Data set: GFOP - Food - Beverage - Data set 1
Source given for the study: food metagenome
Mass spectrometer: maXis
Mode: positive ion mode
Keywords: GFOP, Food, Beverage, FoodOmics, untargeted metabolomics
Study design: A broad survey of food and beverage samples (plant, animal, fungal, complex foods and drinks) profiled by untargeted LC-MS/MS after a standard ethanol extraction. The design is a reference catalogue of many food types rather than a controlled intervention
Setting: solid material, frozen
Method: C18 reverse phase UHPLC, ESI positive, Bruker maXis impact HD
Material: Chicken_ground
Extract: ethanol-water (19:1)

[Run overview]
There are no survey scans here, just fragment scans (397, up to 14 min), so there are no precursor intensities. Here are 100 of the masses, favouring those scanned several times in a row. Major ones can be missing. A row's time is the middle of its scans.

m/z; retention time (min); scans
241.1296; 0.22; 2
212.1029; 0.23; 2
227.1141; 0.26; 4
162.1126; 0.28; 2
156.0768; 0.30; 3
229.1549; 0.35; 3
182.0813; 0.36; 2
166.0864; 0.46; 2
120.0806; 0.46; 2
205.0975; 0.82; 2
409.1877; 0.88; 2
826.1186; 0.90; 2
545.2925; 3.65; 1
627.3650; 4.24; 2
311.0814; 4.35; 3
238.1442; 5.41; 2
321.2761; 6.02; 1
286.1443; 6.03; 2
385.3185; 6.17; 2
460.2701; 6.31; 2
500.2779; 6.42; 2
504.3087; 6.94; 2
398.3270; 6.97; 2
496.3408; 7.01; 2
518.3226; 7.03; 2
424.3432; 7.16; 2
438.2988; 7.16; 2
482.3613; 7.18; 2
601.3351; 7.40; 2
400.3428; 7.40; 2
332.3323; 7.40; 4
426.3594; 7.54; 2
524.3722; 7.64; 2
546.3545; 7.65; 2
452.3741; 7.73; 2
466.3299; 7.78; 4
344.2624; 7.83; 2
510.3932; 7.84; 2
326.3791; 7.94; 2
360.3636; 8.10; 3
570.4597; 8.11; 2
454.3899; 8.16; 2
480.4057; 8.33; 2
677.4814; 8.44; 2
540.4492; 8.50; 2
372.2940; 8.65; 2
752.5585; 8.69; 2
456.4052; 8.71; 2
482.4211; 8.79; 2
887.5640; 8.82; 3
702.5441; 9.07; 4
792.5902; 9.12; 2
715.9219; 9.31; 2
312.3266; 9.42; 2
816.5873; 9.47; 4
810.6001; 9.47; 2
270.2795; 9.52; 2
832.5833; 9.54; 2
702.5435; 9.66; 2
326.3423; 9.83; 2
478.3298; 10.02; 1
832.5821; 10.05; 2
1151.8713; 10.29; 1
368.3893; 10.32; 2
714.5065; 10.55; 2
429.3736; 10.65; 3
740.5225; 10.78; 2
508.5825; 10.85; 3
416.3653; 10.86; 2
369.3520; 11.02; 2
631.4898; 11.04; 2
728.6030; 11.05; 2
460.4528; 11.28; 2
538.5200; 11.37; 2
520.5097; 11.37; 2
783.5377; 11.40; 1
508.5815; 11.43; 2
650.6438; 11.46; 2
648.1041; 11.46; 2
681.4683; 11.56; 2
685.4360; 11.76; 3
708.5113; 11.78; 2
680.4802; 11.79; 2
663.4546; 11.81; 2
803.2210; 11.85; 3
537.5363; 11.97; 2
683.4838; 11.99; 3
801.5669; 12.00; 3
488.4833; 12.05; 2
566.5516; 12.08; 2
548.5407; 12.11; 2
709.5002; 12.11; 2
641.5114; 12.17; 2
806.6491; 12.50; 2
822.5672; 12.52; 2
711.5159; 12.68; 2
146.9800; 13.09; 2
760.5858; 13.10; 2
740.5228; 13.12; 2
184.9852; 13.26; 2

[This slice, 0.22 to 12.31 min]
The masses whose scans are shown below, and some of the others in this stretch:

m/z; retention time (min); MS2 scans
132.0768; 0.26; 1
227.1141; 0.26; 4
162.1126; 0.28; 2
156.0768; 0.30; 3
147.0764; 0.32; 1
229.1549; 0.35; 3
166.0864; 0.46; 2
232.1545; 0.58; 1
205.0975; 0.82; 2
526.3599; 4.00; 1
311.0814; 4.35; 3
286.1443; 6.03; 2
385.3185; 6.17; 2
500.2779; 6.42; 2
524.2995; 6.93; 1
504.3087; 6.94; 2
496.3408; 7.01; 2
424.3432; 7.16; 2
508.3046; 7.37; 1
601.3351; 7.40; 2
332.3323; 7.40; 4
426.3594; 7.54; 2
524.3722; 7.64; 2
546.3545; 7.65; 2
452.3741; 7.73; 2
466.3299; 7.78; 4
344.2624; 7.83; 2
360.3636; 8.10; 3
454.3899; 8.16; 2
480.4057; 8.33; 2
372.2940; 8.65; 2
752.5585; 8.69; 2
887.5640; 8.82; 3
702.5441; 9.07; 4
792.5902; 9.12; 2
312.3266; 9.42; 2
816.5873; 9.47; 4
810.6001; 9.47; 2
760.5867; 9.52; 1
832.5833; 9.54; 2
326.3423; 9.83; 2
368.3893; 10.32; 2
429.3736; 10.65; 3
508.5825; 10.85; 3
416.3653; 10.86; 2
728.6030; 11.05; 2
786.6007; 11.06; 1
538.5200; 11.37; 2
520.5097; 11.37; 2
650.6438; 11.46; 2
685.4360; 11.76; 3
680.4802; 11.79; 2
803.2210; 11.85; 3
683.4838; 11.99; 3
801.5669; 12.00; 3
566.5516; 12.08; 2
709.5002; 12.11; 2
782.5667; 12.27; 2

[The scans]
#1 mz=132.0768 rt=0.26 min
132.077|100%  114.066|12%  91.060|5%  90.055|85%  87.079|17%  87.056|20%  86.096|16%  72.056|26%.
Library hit: Creatine; C4H9N3O2; [M+H]+; CN(CC(=O)O)C(=N)N.
Peaks: 87.056 C3H7N2O+ (loss of CH3NO) | 90.055 C3H8NO2+ (loss of CH2N2) | 114.066 C4H8N3O+ (loss of H2O) | 132.077 C4H10N3O2+ (precursor)

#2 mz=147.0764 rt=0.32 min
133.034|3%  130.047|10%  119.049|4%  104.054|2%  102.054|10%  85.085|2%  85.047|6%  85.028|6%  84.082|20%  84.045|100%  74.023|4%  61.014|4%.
Neutral formula C5H10N2O3 ([M+H]+); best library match Glutamine, SMILES N=C(O)CCC(N)C(=O)O.
Peaks: 84.045 C4H6NO+ (loss of CH5NO2) | 85.028 C4H5O2+ (loss of CH6N2O)

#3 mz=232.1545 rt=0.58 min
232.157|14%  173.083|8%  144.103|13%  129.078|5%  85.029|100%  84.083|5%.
Composition C11H22NO4+; not identified further.
Peaks: 85.029 C4H5O2+ | 144.103 C7H14NO2+ (loss of C4H8O2) | 232.157 C11H22NO4+ (precursor)

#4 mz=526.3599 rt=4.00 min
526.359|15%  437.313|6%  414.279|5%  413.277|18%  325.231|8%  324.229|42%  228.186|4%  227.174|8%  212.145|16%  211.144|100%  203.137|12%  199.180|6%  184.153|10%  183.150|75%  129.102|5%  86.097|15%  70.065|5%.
C26H48N5O6+; most likely C26H47N5O6 as [M+H]+. No structure assigned. Likely class: Polypeptides.
Peaks: 70.065 C4H8N+ | 86.097 C5H12N+ | 129.102 C6H13N2O+ | 199.180 C11H23N2O+ | 211.144 C11H19N2O2+ | 324.229 C17H30N3O3+ | 413.277 C20H37N4O5+ | 437.313 C23H41N4O4+ (loss of C3H7NO2) | 526.359 C26H48N5O6+ (precursor)

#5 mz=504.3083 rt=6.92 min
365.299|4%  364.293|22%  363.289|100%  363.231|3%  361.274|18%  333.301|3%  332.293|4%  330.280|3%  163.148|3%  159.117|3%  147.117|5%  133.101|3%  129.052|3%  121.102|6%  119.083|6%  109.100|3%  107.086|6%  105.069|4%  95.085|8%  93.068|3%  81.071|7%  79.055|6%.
lysophosphatidylethanolamine; LPE 20:3; C25H46NO7P; [M+H]+.
Peaks: 79.055 C6H7+ | 81.071 C6H9+ | 95.085 C7H11+ | 107.086 C8H11+ | 121.102 C9H13+ | 147.117 C11H15+ | 332.293 C22H38NO+ | 361.274 C23H37O3+ | 363.289 C23H39O3+

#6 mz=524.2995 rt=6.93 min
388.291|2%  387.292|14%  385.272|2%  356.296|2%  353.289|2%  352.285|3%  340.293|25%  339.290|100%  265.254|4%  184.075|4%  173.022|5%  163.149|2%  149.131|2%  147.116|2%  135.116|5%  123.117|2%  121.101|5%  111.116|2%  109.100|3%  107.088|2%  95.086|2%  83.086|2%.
Composition C24H47NO9P+; not identified further. Likely class: Glycerophospholipids.
Peaks: 121.101 C9H13+ | 135.116 C10H15+ | 184.075 C12H10NO+ | 339.290 C21H39O3+

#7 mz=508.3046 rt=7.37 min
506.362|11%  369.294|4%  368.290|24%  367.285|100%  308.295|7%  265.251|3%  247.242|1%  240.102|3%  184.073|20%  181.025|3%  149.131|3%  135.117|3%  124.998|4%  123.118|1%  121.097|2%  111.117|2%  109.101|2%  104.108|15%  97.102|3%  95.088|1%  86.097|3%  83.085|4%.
Composition C24H47NO8P+; not identified further.
Peaks: 104.108 C5H14NO+ | 184.073 C5H15NO4P+ | 308.295 C20H38NO+ | 367.285 C22H39O4+

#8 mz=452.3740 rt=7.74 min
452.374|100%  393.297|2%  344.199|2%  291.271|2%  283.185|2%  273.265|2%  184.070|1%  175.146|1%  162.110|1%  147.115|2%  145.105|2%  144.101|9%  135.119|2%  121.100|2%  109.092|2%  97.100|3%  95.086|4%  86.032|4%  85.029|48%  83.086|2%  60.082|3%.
acylcarnitine; CAR 20:2; C27H49NO4; [M+H]+.
Peaks: 83.086 C6H11+ | 85.029 C4H5O2+ | 95.086 C7H11+ | 97.100 C7H13+ | 121.100 C9H13+ | 144.101 C7H14NO2+ | 452.374 C27H50NO4+ (precursor)

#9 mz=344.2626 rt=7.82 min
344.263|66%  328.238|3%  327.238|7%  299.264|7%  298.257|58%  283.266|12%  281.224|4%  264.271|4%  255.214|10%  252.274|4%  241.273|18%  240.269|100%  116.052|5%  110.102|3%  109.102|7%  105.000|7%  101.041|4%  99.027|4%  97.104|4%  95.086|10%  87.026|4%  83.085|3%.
C19H38NO2S+; most likely C19H37NO2S as [M+H]+. No structure assigned.
Ranked candidates for C19H37NO2S [M+H]+: CCCCCCCCCCCCCCCC1NC(C(=O)O)CS1 (in silico), p=21% | not listed, p=79%
Peaks: 95.086 C7H11+ | 101.041 C5H9S+ | 105.000 C3H5O2S+ | 116.052 C5H10NS+ | 240.269 C16H34N+ | 255.214 C16H31S+ (loss of C3H7NO2) | 298.257 C18H36NS+ (loss of CH2O2) | 344.263 C19H38NO2S+ (precursor)

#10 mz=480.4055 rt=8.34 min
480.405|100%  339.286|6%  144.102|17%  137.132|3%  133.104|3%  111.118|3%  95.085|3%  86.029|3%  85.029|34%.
Composition C29H54NO4+; not identified further.
Peaks: 85.029 C4H5O2+ | 95.085 C7H11+ | 137.132 C10H17+ | 144.102 C7H14NO2+ | 480.405 C29H54NO4+ (precursor)

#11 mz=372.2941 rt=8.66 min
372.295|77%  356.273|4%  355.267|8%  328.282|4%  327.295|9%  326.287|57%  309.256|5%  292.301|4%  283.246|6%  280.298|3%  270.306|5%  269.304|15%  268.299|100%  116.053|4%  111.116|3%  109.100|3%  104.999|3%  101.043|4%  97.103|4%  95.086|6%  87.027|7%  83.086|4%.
C21H42NO2S+; most likely C21H41NO2S as [M+H]+. No structure assigned.
Ranked candidates for C21H41NO2S [M+H]+: CCCCCCCCCCCCCCCCCC1NC(C(=O)O)CS1 (in silico), p=22% | not listed, p=78%
Peaks: 83.086 C6H11+ | 87.027 C4H7S+ | 95.086 C7H11+ | 101.043 C5H9S+ | 116.053 C5H10NS+ | 268.299 C18H38N+ | 283.246 C18H35S+ (loss of C3H7NO2) | 292.301 C20H38N+ (loss of CH4O2S) | 326.287 C20H40NS+ (loss of CH2O2) | 355.267 C21H39O2S+ (loss of NH3) | 372.295 C21H42NO2S+ (precursor)

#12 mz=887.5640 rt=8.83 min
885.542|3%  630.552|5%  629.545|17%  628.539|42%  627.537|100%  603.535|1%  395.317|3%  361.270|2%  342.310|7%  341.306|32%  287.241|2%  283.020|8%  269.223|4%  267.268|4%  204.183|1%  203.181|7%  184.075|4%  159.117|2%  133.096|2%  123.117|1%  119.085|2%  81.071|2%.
C47H84O13P+; most likely C47H83O13P as [M+H]+. No structure assigned.
Peaks: 203.181 C15H23+ | 283.020 C8H12O9P+ | 341.306 C21H41O3+ | 627.537 C41H71O4+

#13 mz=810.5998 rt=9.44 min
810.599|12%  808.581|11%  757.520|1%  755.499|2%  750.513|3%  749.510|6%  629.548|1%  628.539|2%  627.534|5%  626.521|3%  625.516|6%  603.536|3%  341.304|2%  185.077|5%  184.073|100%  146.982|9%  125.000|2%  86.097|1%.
C46H85NO8P+; most likely C46H84NO8P as [M+H]+. No structure assigned.
Peaks: 184.073 C5H15NO4P+ | 627.534 C41H71O4+ | 810.599 C46H85NO8P+ (precursor)

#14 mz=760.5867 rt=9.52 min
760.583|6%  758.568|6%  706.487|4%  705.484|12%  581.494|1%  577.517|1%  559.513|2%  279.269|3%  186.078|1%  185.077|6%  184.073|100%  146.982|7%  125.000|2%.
C42H83NO8P+; most likely C42H82NO8P as [M+H]+. No structure assigned.
Peaks: 184.073 C5H15NO4P+ | 760.583 C42H83NO8P+ (precursor)

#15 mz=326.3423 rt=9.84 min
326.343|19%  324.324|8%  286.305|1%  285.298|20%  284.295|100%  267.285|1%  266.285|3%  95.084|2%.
C21H44NO+; most likely C21H43NO as [M+H]+. No structure assigned.
Ranked candidates for C21H43NO [M+H]+: N-propan-2-yloctadecanamide, CCCCCCCCCCCCCCCCCC(=O)NC(C)C, p=33% | 16-methyl-N-propan-2-ylheptadecanamide, CC(C)CCCCCCCCCCCCCCC(=O)NC(C)C, p=3% | not listed, p=64%
Peaks: 284.295 C18H38NO+ (loss of C3H6) | 326.343 C21H44NO+ (precursor)

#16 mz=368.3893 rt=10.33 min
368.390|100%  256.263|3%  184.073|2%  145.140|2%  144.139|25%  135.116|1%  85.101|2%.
C24H50NO+; most likely C24H49NO as [M+H]+. No structure assigned.
Ranked candidates for C24H49NO [M+H]+: 2-ethyl-N,N-bis(2-ethylhexyl)hexanamide, CCCCC(CC)CN(CC(CC)CCCC)C(=O)C(CC)CCCC, p=6% | N-hexadecyl-2-propylpentanamide, CCCCCCCCCCCCCCCCNC(=O)C(CCC)CCC, p=4% | N-hexadecyloctanamide, CCCCCCCCCCCCCCCCNC(=O)CCCCCCC, p=3% | not listed, p=87%
Peaks: 85.101 C6H13+ | 135.116 C10H15+ | 144.139 C8H18NO+ | 256.263 C16H34NO+ | 368.390 C24H50NO+ (precursor)

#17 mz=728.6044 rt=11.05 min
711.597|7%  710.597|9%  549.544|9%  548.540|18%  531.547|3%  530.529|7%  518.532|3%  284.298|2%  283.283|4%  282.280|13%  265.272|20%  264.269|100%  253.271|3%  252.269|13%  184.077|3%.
Lipid: HexCer 18:1;O2/18:0 (C42H81NO8, [M+H]+). Double-bond positions are not determined.
Peaks: 252.269 C17H34N+ | 264.269 C18H34N+ | 282.280 C18H36NO+ | 530.529 C36H68NO+ | 548.540 C36H70NO2+ | 710.597 C42H80NO7+ (loss of H2O)

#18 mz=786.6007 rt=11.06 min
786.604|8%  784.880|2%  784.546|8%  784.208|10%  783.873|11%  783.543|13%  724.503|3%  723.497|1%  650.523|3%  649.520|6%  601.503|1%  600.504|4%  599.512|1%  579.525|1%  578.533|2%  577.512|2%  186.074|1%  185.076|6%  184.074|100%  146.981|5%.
Composition C44H85NO8P+; not identified further.
Peaks: 184.074 C5H15NO4P+ | 786.604 C44H85NO8P+ (precursor)

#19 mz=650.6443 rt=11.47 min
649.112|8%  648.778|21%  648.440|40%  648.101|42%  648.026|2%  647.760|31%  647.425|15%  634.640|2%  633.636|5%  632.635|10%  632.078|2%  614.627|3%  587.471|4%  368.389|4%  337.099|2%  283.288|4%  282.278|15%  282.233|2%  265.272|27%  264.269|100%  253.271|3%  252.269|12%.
Level 3: Cer 18:1;O2/24:0 | C42H83NO3 | [M+H]+.
Peaks: 252.269 C17H34N+ | 264.269 C18H34N+ | 282.278 C18H36NO+ | 632.635 C42H82NO2+ (loss of H2O)

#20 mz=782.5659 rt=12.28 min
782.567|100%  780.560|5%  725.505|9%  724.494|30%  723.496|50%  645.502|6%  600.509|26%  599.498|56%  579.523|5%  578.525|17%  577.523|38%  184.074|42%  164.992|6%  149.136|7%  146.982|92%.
Lipid PC 34:1 (C42H82NO8P, [M+Na]+); chains and positions are not fixed.
Peaks: 146.982 C2H5NaO4P+ | 164.992 C2H7NaO5P+ | 577.523 C40H67NO+• | 723.496 C39H73NaO8P+ (loss of C3H9N) | 725.505 C39H75NaO8P+ (loss of C3H7N)

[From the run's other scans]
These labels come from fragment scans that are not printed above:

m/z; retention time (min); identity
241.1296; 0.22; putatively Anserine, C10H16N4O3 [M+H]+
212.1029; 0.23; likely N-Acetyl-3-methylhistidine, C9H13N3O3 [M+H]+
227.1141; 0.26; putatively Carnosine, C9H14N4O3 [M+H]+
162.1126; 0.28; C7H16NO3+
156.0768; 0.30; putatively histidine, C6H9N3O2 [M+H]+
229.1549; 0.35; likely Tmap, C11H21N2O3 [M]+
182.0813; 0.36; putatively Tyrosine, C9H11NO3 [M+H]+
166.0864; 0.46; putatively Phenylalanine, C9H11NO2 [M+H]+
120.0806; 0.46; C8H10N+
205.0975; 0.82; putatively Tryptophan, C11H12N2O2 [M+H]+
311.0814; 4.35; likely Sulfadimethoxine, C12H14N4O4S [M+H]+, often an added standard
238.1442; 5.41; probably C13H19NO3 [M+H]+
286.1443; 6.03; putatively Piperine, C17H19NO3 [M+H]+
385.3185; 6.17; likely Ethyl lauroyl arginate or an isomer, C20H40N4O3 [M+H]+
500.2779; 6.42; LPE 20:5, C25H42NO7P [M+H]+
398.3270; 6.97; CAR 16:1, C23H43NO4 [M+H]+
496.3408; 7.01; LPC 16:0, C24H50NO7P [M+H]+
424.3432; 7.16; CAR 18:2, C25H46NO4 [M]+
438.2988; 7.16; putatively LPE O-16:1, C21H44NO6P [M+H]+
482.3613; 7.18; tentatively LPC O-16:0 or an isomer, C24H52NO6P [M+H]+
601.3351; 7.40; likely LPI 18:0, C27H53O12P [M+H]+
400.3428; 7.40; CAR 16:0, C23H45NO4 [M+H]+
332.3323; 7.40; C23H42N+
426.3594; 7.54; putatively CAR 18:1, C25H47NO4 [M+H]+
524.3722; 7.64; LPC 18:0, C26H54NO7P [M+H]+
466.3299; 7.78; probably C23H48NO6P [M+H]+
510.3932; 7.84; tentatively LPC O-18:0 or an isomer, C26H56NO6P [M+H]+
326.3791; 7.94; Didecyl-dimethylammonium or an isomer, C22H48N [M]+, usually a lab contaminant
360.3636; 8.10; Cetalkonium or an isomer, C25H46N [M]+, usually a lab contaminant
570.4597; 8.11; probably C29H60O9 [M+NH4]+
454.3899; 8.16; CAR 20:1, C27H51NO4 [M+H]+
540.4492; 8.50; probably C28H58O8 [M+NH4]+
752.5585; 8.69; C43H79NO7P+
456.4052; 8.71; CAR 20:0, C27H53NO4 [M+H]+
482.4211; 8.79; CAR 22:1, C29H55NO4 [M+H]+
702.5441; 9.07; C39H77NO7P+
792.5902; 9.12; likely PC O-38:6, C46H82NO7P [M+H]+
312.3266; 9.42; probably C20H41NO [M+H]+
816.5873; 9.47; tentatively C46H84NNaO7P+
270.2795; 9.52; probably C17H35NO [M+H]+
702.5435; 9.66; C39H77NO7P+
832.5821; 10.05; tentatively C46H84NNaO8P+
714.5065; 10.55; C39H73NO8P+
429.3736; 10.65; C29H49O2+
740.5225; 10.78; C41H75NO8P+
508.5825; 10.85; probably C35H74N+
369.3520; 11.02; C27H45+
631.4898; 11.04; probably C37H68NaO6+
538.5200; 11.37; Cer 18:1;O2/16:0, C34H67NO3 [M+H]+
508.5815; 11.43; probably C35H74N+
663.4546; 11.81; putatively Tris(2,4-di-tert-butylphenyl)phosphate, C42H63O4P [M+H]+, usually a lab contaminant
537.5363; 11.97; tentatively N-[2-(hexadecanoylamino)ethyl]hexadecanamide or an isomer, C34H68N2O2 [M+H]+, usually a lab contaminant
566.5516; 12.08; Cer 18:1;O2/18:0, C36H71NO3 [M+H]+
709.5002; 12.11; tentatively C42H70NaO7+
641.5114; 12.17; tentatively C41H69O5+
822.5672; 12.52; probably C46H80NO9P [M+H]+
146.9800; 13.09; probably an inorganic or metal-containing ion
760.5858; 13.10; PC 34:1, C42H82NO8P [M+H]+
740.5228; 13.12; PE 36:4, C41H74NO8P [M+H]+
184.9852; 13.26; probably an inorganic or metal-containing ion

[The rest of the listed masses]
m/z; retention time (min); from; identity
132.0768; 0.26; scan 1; putatively Creatine, C4H9N3O2 [M+H]+
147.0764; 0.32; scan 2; putatively Glutamine, C5H10N2O3 [M+H]+
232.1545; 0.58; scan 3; C11H22NO4+
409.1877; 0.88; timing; probably [2M+H]+ of the molecule that gives 205.0975 (putatively Tryptophan)
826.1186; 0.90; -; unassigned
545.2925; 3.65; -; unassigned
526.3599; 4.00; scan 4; probably C26H47N5O6 [M+H]+
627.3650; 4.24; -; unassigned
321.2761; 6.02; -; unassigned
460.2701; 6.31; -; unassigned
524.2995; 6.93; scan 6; C24H47NO9P+
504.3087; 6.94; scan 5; LPE 20:3, C25H46NO7P [M+H]+
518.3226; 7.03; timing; probably [M+Na]+ of the molecule that gives 496.3408 (LPC 16:0)
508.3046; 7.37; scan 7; C24H47NO8P+
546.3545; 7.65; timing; probably [M+Na]+ of the molecule that gives 524.3722 (LPC 18:0)
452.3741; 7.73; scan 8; CAR 20:2, C27H49NO4 [M+H]+
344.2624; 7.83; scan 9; probably C19H37NO2S [M+H]+
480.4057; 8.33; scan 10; C29H54NO4+
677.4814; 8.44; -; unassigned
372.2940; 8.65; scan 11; probably C21H41NO2S [M+H]+
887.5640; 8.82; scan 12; probably C47H83O13P [M+H]+
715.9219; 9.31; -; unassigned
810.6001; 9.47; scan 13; probably C46H84NO8P [M+H]+
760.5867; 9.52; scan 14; probably C42H82NO8P [M+H]+
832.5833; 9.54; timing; probably [M+Na]+ of the molecule that gives 810.6001 (C46H84NO8P)
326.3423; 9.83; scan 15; probably C21H43NO [M+H]+
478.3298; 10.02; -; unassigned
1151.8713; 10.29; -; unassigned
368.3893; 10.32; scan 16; probably C24H49NO [M+H]+
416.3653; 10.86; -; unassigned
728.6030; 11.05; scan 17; HexCer 18:1;O2/18:0, C42H81NO8 [M+H]+
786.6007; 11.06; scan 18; C44H85NO8P+
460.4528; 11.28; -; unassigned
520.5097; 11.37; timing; probably [M+H-H2O]+ of the molecule that gives 538.5200 (Cer 18:1;O2/16:0)
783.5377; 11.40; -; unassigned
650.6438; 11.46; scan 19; Cer 18:1;O2/24:0, C42H83NO3 [M+H]+
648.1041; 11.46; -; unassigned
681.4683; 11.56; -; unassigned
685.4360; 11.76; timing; probably [M+Na]+ of the molecule that gives 663.4546 (putatively Tris(2,4-di-tert-butylphenyl)phosphate), usually a lab contaminant
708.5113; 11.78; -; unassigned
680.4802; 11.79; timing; probably [M+NH4]+ of the molecule that gives 663.4546 (putatively Tris(2,4-di-tert-butylphenyl)phosphate), usually a lab contaminant
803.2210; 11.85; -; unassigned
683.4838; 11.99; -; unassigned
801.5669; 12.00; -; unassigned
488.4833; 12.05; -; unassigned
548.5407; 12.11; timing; probably [M+H-H2O]+ of the molecule that gives 566.5516 (Cer 18:1;O2/18:0)
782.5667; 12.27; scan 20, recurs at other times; PC 34:1, C42H82NO8P [M+Na]+ (perhaps background, or a peak's tail)
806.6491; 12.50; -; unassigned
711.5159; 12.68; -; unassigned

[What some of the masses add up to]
- At 0.82 min, 2 masses probably come from one molecule, putatively Tryptophan (C11H12N2O2): 205.0975 [M+H]+ and 409.1877 [2M+H]+.
- At 7.01 min, 2 masses probably come from one molecule, LPC 16:0 (C24H50NO7P): 496.3408 [M+H]+ and 518.3226 [M+Na]+.
- At 7.64 min, 2 masses probably come from one molecule, LPC 18:0 (C26H54NO7P): 524.3722 [M+H]+ and 546.3545 [M+Na]+.
- At 9.47 min, 2 masses probably come from one molecule, C46H84NO8P: 810.6001 [M+H]+ and 832.5833 [M+Na]+.
- At 11.37 min, 2 masses probably come from one molecule, Cer 18:1;O2/16:0 (C34H67NO3): 538.5200 [M+H]+ and 520.5097 [M+H-H2O]+.
- At 11.81 min, 3 masses probably come from one molecule, putatively Tris(2,4-di-tert-butylphenyl)phosphate (C42H63O4P), usually a lab contaminant: 663.4546 [M+H]+, 685.4360 [M+Na]+ and 680.4802 [M+NH4]+.
- At 12.08 min, 2 masses probably come from one molecule, Cer 18:1;O2/18:0 (C36H71NO3): 566.5516 [M+H]+ and 548.5407 [M+H-H2O]+.